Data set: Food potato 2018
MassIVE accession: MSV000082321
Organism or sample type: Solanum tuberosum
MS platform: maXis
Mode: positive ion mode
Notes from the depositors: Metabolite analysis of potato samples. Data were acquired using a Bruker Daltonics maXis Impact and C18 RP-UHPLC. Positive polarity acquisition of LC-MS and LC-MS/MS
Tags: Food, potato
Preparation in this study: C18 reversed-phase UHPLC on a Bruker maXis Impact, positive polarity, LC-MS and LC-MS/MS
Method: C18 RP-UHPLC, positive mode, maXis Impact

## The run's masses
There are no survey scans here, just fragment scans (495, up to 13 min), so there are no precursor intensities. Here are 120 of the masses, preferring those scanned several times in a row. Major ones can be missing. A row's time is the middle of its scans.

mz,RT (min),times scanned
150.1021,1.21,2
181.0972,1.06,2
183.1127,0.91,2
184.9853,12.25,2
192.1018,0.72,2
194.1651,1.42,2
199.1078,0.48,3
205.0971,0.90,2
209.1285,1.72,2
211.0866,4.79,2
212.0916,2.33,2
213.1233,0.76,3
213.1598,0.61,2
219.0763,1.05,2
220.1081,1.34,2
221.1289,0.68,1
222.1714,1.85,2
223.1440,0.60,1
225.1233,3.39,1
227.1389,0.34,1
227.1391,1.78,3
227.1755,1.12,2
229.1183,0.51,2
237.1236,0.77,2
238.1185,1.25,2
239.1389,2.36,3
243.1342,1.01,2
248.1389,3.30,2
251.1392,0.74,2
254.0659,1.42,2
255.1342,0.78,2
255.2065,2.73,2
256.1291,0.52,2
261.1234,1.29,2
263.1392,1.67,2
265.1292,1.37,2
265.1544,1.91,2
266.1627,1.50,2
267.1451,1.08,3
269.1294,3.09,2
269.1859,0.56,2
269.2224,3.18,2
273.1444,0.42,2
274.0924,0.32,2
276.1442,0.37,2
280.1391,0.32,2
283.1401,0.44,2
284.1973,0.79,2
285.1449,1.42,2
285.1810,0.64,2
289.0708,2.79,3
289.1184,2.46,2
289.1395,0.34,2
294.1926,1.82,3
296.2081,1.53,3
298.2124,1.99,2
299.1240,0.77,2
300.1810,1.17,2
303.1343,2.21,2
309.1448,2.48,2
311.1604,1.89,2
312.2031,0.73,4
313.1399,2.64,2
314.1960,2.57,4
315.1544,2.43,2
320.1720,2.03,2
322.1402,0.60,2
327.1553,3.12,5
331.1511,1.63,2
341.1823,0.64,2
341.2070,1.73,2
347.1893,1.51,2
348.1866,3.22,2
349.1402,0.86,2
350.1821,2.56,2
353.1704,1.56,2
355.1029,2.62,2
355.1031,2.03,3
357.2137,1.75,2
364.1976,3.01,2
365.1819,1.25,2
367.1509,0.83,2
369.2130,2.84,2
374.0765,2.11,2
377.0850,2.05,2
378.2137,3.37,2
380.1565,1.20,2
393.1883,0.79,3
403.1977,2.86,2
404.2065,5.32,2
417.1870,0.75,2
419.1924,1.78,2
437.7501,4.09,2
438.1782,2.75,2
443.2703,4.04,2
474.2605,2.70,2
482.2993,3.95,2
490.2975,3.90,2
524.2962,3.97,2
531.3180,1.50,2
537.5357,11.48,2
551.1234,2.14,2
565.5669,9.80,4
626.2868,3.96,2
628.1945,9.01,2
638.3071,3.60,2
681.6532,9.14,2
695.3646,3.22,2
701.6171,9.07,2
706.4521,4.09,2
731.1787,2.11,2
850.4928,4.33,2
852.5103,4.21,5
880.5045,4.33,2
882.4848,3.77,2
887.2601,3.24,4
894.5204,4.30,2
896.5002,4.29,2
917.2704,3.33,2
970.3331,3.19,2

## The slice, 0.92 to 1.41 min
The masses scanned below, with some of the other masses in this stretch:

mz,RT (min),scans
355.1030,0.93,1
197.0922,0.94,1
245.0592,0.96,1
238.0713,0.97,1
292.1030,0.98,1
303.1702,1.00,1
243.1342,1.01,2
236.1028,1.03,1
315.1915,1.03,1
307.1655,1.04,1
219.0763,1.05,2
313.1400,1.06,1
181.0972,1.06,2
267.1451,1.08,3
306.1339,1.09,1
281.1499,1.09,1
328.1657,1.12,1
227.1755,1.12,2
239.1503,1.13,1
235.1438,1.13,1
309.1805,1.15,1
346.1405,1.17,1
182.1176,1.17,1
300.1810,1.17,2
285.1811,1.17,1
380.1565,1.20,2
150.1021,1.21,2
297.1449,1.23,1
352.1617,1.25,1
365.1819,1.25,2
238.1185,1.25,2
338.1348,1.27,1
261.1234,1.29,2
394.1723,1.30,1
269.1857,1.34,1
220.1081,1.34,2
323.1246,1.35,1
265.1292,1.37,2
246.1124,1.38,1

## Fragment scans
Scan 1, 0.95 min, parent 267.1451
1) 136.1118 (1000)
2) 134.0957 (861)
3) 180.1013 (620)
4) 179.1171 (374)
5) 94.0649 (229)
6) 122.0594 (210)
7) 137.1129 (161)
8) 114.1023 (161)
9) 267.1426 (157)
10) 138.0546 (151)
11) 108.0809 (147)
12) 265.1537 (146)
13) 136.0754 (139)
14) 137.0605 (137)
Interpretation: C12H19N4O3+; most likely C12H18N4O3 as [M+H]+. No structure assigned. This scan alone may not settle the call.

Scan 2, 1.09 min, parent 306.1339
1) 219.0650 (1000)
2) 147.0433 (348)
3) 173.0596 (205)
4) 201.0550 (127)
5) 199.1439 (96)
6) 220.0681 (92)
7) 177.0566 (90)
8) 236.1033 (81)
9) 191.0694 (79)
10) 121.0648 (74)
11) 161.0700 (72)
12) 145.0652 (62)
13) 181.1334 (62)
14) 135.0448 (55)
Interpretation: Fragment formulas: 219.0650 C12H11O4+, 173.0596 C11H9O2+, 147.0433 C9H7O2+. Best ion formula, uncertain: C16H20NO5+.

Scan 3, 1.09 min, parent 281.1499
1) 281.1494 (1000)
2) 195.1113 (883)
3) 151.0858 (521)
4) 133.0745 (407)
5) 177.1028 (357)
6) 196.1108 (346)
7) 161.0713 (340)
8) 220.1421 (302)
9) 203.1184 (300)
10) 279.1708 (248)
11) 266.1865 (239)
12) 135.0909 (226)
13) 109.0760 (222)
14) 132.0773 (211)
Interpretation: Precursor loses C6H10O4 to 135.0909. Small ions: 135.0909 C8H11N2+, 109.0760 C6H9N2+.

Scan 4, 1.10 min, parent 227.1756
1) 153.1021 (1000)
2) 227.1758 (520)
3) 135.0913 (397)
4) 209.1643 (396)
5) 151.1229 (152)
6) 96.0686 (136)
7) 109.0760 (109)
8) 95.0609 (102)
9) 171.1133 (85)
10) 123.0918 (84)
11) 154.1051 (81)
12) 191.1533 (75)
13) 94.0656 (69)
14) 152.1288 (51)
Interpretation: Fragment formulas: 209.1643 C12H21N2O+, 153.1021 C8H13N2O+, 151.1229 C9H15N2+. Composition C12H23N2O2+; not identified further. Likely class: Azoles.

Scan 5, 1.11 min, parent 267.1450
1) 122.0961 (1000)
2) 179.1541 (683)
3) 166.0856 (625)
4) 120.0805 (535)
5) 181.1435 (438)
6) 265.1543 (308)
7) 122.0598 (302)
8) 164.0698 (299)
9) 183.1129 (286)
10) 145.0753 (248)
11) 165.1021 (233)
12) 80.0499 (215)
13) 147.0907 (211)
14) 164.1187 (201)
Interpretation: Precursor loses C3H2O3 to 181.1435. Assigned product ions: 181.1435 C9H17N4+, 179.1541 C11H19N2+, 166.0856 C9H12NO2+, 122.0961 C8H12N+, 122.0598 C7H8NO+, 120.0805 C8H10N+. C12H19N4O3+; most likely C12H18N4O3 as [M+H]+. No structure assigned.

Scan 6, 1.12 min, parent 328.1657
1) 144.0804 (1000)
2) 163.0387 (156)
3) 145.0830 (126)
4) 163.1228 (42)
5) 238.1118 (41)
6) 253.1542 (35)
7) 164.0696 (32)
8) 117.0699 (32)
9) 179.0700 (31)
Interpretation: Fragments: 163.1228 C10H15N2+, 163.0387 C9H7O3+, 144.0804 C10H10N+. C18H22N3O3+; most likely C18H21N3O3 as [M+H]+. No structure assigned.

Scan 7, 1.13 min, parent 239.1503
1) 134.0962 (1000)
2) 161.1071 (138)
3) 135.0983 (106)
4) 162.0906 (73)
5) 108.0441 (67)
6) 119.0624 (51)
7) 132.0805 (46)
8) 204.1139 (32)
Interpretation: Best ion formula, uncertain: C11H19N4O2+. The call may need more than this one scan.

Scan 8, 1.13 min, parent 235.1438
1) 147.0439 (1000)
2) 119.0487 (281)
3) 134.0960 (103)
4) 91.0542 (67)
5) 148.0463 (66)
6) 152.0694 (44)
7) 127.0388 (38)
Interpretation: Assigned product ions: 147.0439 C9H7O2+, 119.0487 C8H7O+. [M+H]+ of C13H18N2O2; best candidate, uncertain: Coumaroyl putrescin, NCCCCNC(=O)C=Cc1ccc(O)cc1. Likely class: Cinnamic acids and derivatives.
Chance of each structure for C13H18N2O2 [M+H]+:
  Coumaroyl putrescin, NCCCCNC(=O)C=Cc1ccc(O)cc1 (0.56)
  none of these (0.44)

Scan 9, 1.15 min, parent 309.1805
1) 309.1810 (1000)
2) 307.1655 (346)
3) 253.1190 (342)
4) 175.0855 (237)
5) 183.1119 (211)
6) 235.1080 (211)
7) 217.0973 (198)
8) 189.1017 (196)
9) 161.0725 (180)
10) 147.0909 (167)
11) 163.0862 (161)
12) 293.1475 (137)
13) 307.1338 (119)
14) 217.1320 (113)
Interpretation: Small ions: 147.0909 C9H11N2+. Tentative formulas, best first: C16H25N2O4+ 0.36.

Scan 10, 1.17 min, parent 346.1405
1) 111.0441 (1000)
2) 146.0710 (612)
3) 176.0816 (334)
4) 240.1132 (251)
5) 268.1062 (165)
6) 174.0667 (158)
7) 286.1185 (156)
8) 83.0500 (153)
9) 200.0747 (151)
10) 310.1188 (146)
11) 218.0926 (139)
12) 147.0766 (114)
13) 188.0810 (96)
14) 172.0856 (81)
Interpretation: Precursor loses 2 H2O to 310.1188, C2H4O2 to 286.1185. Assigned ions: 240.1132 C14H14N3O+, 176.0816 C9H10N3O+, 146.0710 C8H8N3+, 111.0441 C6H7O2+. C17H20N3O5+; most likely C17H19N3O5 as [M+H]+. No structure assigned.

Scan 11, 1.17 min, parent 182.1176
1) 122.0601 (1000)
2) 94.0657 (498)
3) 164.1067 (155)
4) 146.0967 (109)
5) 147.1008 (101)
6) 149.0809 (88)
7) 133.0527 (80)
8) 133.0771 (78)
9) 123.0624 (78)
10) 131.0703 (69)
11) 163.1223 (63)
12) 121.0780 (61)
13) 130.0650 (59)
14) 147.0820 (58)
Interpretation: Precursor loses H2O to 164.1067, 2 H2O to 146.0967. Best ion formula, uncertain: C10H16NO2+. The call may need more than this one scan.

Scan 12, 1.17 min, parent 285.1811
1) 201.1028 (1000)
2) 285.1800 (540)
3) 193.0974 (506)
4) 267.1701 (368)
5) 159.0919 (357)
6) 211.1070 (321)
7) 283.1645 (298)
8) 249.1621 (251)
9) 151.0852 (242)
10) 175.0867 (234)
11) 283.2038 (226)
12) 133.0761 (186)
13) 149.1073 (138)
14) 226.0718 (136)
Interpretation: Precursor loses H2O to 267.1701. Best ion formula, uncertain: C14H25N2O4+.

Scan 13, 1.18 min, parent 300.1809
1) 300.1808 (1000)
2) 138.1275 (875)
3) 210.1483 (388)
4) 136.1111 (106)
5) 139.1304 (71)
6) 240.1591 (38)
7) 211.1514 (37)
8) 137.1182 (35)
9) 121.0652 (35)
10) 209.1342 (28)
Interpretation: Precursor loses C6H10O5 to 138.1275. Tentative formulas, best first: C15H26NO5+ 0.92. The first would be C15H25NO5 as [M+H]+. Assuming C15H26NO5+: fragments: 210.1483 C12H20NO2+, 138.1275 C9H16N+, 136.1111 C9H14N+.

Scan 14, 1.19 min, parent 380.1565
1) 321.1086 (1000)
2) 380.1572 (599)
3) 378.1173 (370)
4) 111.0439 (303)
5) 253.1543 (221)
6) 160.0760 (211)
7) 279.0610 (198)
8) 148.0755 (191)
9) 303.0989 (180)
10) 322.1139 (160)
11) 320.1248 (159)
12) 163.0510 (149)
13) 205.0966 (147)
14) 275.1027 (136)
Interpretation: Fragment formulas: 321.1086 C15H17N2O6+, 253.1543 C13H21N2O3+, 111.0439 C6H7O2+. C16H22N5O6+; most likely C16H21N5O6 as [M+H]+. No structure assigned.

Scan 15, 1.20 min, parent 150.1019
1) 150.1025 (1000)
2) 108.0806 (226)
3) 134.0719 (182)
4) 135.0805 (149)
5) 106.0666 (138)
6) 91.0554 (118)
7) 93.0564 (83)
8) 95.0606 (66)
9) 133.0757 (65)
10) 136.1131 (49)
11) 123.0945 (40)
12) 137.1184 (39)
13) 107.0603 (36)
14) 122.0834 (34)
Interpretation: Precursor loses NH3 to 133.0757. Best ion formula, uncertain: C8H12N3+. The call may need more than this one scan.

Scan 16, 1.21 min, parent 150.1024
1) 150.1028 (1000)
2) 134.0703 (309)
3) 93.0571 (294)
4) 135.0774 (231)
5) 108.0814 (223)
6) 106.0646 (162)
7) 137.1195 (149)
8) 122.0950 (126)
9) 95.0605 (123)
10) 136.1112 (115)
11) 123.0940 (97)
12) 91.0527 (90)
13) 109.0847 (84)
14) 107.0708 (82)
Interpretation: Best ion formula, uncertain: C8H12N3+. The call may need more than this one scan.

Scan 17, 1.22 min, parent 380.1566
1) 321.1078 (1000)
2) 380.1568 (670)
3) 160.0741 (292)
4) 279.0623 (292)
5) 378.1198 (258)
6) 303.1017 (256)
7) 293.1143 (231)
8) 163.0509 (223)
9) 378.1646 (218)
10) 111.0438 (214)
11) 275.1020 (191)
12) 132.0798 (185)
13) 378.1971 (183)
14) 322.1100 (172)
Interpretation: Peaks explained: 321.1078 C15H17N2O6+, 293.1143 C14H17N2O5+, 163.0509 C8H7N2O2+, 111.0438 C6H7O2+. C16H22N5O6+; most likely C16H21N5O6 as [M+H]+. No structure assigned.

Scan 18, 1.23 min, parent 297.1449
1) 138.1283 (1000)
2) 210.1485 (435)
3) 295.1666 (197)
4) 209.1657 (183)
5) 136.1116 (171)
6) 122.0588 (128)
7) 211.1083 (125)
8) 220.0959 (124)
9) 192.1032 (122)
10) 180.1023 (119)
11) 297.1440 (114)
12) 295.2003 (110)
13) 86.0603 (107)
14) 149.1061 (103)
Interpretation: Small ions: 138.1283 C9H16N+, 136.1116 C9H14N+, 86.0603 C4H8NO+. Tentative formulas, best first: C14H21N2O5+ 0.86. The first would be C14H20N2O5 as [M+H]+.

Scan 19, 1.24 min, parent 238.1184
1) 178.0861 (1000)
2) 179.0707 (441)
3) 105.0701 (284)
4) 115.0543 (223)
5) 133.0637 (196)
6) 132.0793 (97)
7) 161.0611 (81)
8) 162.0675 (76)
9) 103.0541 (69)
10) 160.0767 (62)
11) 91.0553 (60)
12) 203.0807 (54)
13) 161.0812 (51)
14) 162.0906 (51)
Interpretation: Tentative formulas, best first: C11H16N3O3+ 0.56. The first would be C11H15N3O3 as [M+H]+. Assuming C11H16N3O3+: fragments: 179.0707 C10H11O3+, 178.0861 C10H12NO2+, 115.0543 C9H7+, 105.0701 C8H9+.

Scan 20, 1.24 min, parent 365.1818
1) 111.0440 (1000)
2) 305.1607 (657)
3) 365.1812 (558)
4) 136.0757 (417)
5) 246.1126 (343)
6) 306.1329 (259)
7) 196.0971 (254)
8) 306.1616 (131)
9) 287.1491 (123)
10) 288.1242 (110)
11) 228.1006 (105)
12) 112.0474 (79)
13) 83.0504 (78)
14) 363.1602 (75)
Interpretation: Precursor loses C2H4O2 to 305.1607. Peaks explained: 306.1329 C16H20NO5+, 305.1607 C15H21N4O3+, 246.1126 C14H16NO3+, 196.0971 C10H14NO3+, 136.0757 C8H10NO+, 111.0440 C6H7O2+. Best ion formula, uncertain: C17H25N4O5+.

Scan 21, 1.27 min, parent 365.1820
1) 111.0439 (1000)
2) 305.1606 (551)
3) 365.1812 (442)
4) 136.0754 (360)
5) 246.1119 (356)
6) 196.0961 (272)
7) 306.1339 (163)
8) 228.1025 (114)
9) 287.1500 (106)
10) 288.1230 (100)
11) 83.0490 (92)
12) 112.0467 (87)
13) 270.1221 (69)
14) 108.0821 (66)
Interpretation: Precursor loses C2H4O2 to 305.1606. Fragments: 305.1606 C15H21N4O3+, 246.1119 C14H16NO3+, 136.0754 C8H10NO+, 111.0439 C6H7O2+. Best ion formula, uncertain: C17H25N4O5+.

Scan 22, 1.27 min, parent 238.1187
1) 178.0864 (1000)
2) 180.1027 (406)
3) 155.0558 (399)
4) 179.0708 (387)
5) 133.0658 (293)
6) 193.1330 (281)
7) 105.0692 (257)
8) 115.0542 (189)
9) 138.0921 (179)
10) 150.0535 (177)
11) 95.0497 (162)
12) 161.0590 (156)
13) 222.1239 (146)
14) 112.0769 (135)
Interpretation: Best ion formula, uncertain: C11H16N3O3+. This ion alone may not settle the call.

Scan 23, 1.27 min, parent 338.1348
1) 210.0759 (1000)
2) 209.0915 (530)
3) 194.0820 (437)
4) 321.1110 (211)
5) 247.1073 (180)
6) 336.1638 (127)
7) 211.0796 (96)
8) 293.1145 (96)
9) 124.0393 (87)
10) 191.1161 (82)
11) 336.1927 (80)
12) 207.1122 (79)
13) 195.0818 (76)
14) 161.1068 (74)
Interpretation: Composition C15H20N3O6+; not identified further. Likely class: Carboxylic acids and derivatives.

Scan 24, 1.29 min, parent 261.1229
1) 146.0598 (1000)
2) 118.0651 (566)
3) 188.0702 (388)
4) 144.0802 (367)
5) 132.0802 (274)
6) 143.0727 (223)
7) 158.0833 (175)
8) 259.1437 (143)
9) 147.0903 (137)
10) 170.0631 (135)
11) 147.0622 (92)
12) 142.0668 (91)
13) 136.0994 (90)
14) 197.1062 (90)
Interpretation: Assigned ions: 188.0702 C11H10NO2+, 146.0598 C9H8NO+, 144.0802 C10H10N+, 118.0651 C8H8N+. Composition C14H17N2O3+; not identified further. Likely class: Indoles and derivatives.

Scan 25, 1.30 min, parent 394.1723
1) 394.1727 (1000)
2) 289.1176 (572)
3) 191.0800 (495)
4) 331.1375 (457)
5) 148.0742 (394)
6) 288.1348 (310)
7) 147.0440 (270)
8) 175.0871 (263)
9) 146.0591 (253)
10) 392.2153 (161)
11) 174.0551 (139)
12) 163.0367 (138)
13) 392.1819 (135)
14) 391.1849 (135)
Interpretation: Assigned product ions: 289.1176 C15H17N2O4+, 288.1348 C15H18N3O3+, 175.0871 C10H11N2O+, 147.0440 C9H7O2+. Best ion formula, uncertain: C17H24N5O6+.

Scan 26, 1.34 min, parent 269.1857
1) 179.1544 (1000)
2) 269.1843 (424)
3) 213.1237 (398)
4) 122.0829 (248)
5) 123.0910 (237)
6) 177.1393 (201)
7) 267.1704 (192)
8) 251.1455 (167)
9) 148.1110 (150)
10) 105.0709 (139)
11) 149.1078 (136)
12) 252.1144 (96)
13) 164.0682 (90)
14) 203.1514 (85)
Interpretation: Precursor loses C4H8 to 213.1237. Tentative formulas, best first: C14H25N2O3+ 0.53. The first would be C14H24N2O3 as [M+H]+. Assuming C14H25N2O3+: assigned ions: 213.1237 C10H17N2O3+, 179.1544 C11H19N2+, 123.0910 C7H11N2+.

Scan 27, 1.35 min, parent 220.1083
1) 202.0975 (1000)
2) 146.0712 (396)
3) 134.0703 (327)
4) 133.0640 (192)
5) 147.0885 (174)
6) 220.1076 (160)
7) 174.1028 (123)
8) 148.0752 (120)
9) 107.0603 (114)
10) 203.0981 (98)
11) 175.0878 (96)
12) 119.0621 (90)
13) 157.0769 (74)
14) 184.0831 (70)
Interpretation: Peaks explained: 202.0975 C11H12N3O+, 174.1028 C10H12N3+, 146.0712 C8H8N3+, 134.0703 C7H8N3+, 133.0640 C9H9O+, 107.0603 C6H7N2+. C11H14N3O2+; most likely C11H13N3O2 as [M+H]+. No structure assigned.

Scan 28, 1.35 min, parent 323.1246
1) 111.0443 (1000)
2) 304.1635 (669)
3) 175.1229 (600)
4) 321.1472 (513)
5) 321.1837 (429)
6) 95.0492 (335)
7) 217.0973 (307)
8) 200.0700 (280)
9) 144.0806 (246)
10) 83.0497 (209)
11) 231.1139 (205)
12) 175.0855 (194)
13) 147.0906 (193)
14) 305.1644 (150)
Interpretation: Small ions: 147.0906 C9H11N2+, 144.0806 C10H10N+, 111.0443 C6H7O2+, 95.0492 C6H7O+, 83.0497 C5H7O+.

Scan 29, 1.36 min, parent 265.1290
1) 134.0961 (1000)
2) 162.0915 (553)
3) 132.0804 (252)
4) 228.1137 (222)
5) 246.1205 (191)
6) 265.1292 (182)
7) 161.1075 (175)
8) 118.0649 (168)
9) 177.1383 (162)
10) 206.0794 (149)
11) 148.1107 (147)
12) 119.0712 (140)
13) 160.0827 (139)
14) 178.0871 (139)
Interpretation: Precursor loses C6H10O4 to 119.0712. Small ions: 161.1075 C10H13N2+, 134.0961 C9H12N+, 132.0804 C9H10N+, 118.0649 C8H8N+. Tentative formulas, best first: C12H17N4O3+ 0.15.

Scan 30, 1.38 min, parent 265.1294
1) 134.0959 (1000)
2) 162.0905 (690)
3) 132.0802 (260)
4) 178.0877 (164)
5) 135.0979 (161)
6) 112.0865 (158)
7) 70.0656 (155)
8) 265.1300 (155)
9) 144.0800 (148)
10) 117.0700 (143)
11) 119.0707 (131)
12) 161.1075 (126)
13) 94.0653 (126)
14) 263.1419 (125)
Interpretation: Precursor loses C6H10O4 to 119.0707. Small ions: 144.0800 C10H10N+, 134.0959 C9H12N+, 132.0802 C9H10N+, 112.0865 C5H10N3+, 70.0656 C4H8N+. Often a marker: 70.0656 (proline immonium); isomers are possible. Tentative formulas, best first: C12H17N4O3+ 0.36.

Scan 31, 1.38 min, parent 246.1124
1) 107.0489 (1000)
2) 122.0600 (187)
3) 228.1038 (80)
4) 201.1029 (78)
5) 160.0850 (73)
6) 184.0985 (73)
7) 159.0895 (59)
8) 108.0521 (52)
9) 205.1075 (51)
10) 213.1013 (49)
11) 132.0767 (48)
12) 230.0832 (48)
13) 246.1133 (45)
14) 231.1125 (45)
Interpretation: Peaks explained: 122.0600 C7H8NO+, 107.0489 C7H7O+. Composition C14H16NO3+; not identified further.

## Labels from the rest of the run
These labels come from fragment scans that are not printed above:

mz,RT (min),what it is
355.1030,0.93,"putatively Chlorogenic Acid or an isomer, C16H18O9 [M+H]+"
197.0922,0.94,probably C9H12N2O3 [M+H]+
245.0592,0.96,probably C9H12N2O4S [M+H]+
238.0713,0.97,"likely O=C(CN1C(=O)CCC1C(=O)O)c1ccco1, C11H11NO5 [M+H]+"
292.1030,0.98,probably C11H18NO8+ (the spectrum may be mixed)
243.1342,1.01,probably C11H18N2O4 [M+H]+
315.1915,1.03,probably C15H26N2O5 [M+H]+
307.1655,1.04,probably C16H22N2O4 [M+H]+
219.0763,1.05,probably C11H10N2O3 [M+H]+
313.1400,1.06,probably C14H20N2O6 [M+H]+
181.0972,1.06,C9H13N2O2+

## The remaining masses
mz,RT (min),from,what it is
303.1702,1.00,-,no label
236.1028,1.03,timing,probably [M+NH4]+ of the molecule that gives 219.0763 (C11H10N2O3)
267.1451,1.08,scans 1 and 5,probably C12H18N4O3 [M+H]+
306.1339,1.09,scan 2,tentatively C16H20NO5+
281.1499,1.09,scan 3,no label
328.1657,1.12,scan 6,probably C18H21N3O3 [M+H]+
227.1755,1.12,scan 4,C12H23N2O2+
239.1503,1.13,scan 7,tentatively C11H19N4O2+
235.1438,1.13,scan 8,"tentatively Coumaroyl putrescin, C13H18N2O2 [M+H]+"
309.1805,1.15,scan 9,no label
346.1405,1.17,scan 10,probably C17H19N3O5 [M+H]+
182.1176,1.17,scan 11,tentatively C10H16NO2+
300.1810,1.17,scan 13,no label
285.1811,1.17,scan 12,tentatively C14H25N2O4+
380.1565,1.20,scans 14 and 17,probably C16H21N5O6 [M+H]+
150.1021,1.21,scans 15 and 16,tentatively C8H12N3+
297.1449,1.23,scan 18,no label
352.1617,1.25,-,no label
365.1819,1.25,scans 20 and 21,tentatively C17H25N4O5+
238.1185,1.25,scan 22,tentatively C11H16N3O3+
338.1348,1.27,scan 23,C15H20N3O6+
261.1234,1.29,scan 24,C14H17N2O3+
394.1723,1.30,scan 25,tentatively C17H24N5O6+
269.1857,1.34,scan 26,no label
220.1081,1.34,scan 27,probably C11H13N3O2 [M+H]+
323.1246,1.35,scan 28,no label
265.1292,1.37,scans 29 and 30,no label
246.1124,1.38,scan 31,C14H16NO3+

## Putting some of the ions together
- At 1.05 min, 2 masses probably come from one molecule, C11H10N2O3: 219.0763 [M+H]+ and 236.1028 [M+NH4]+.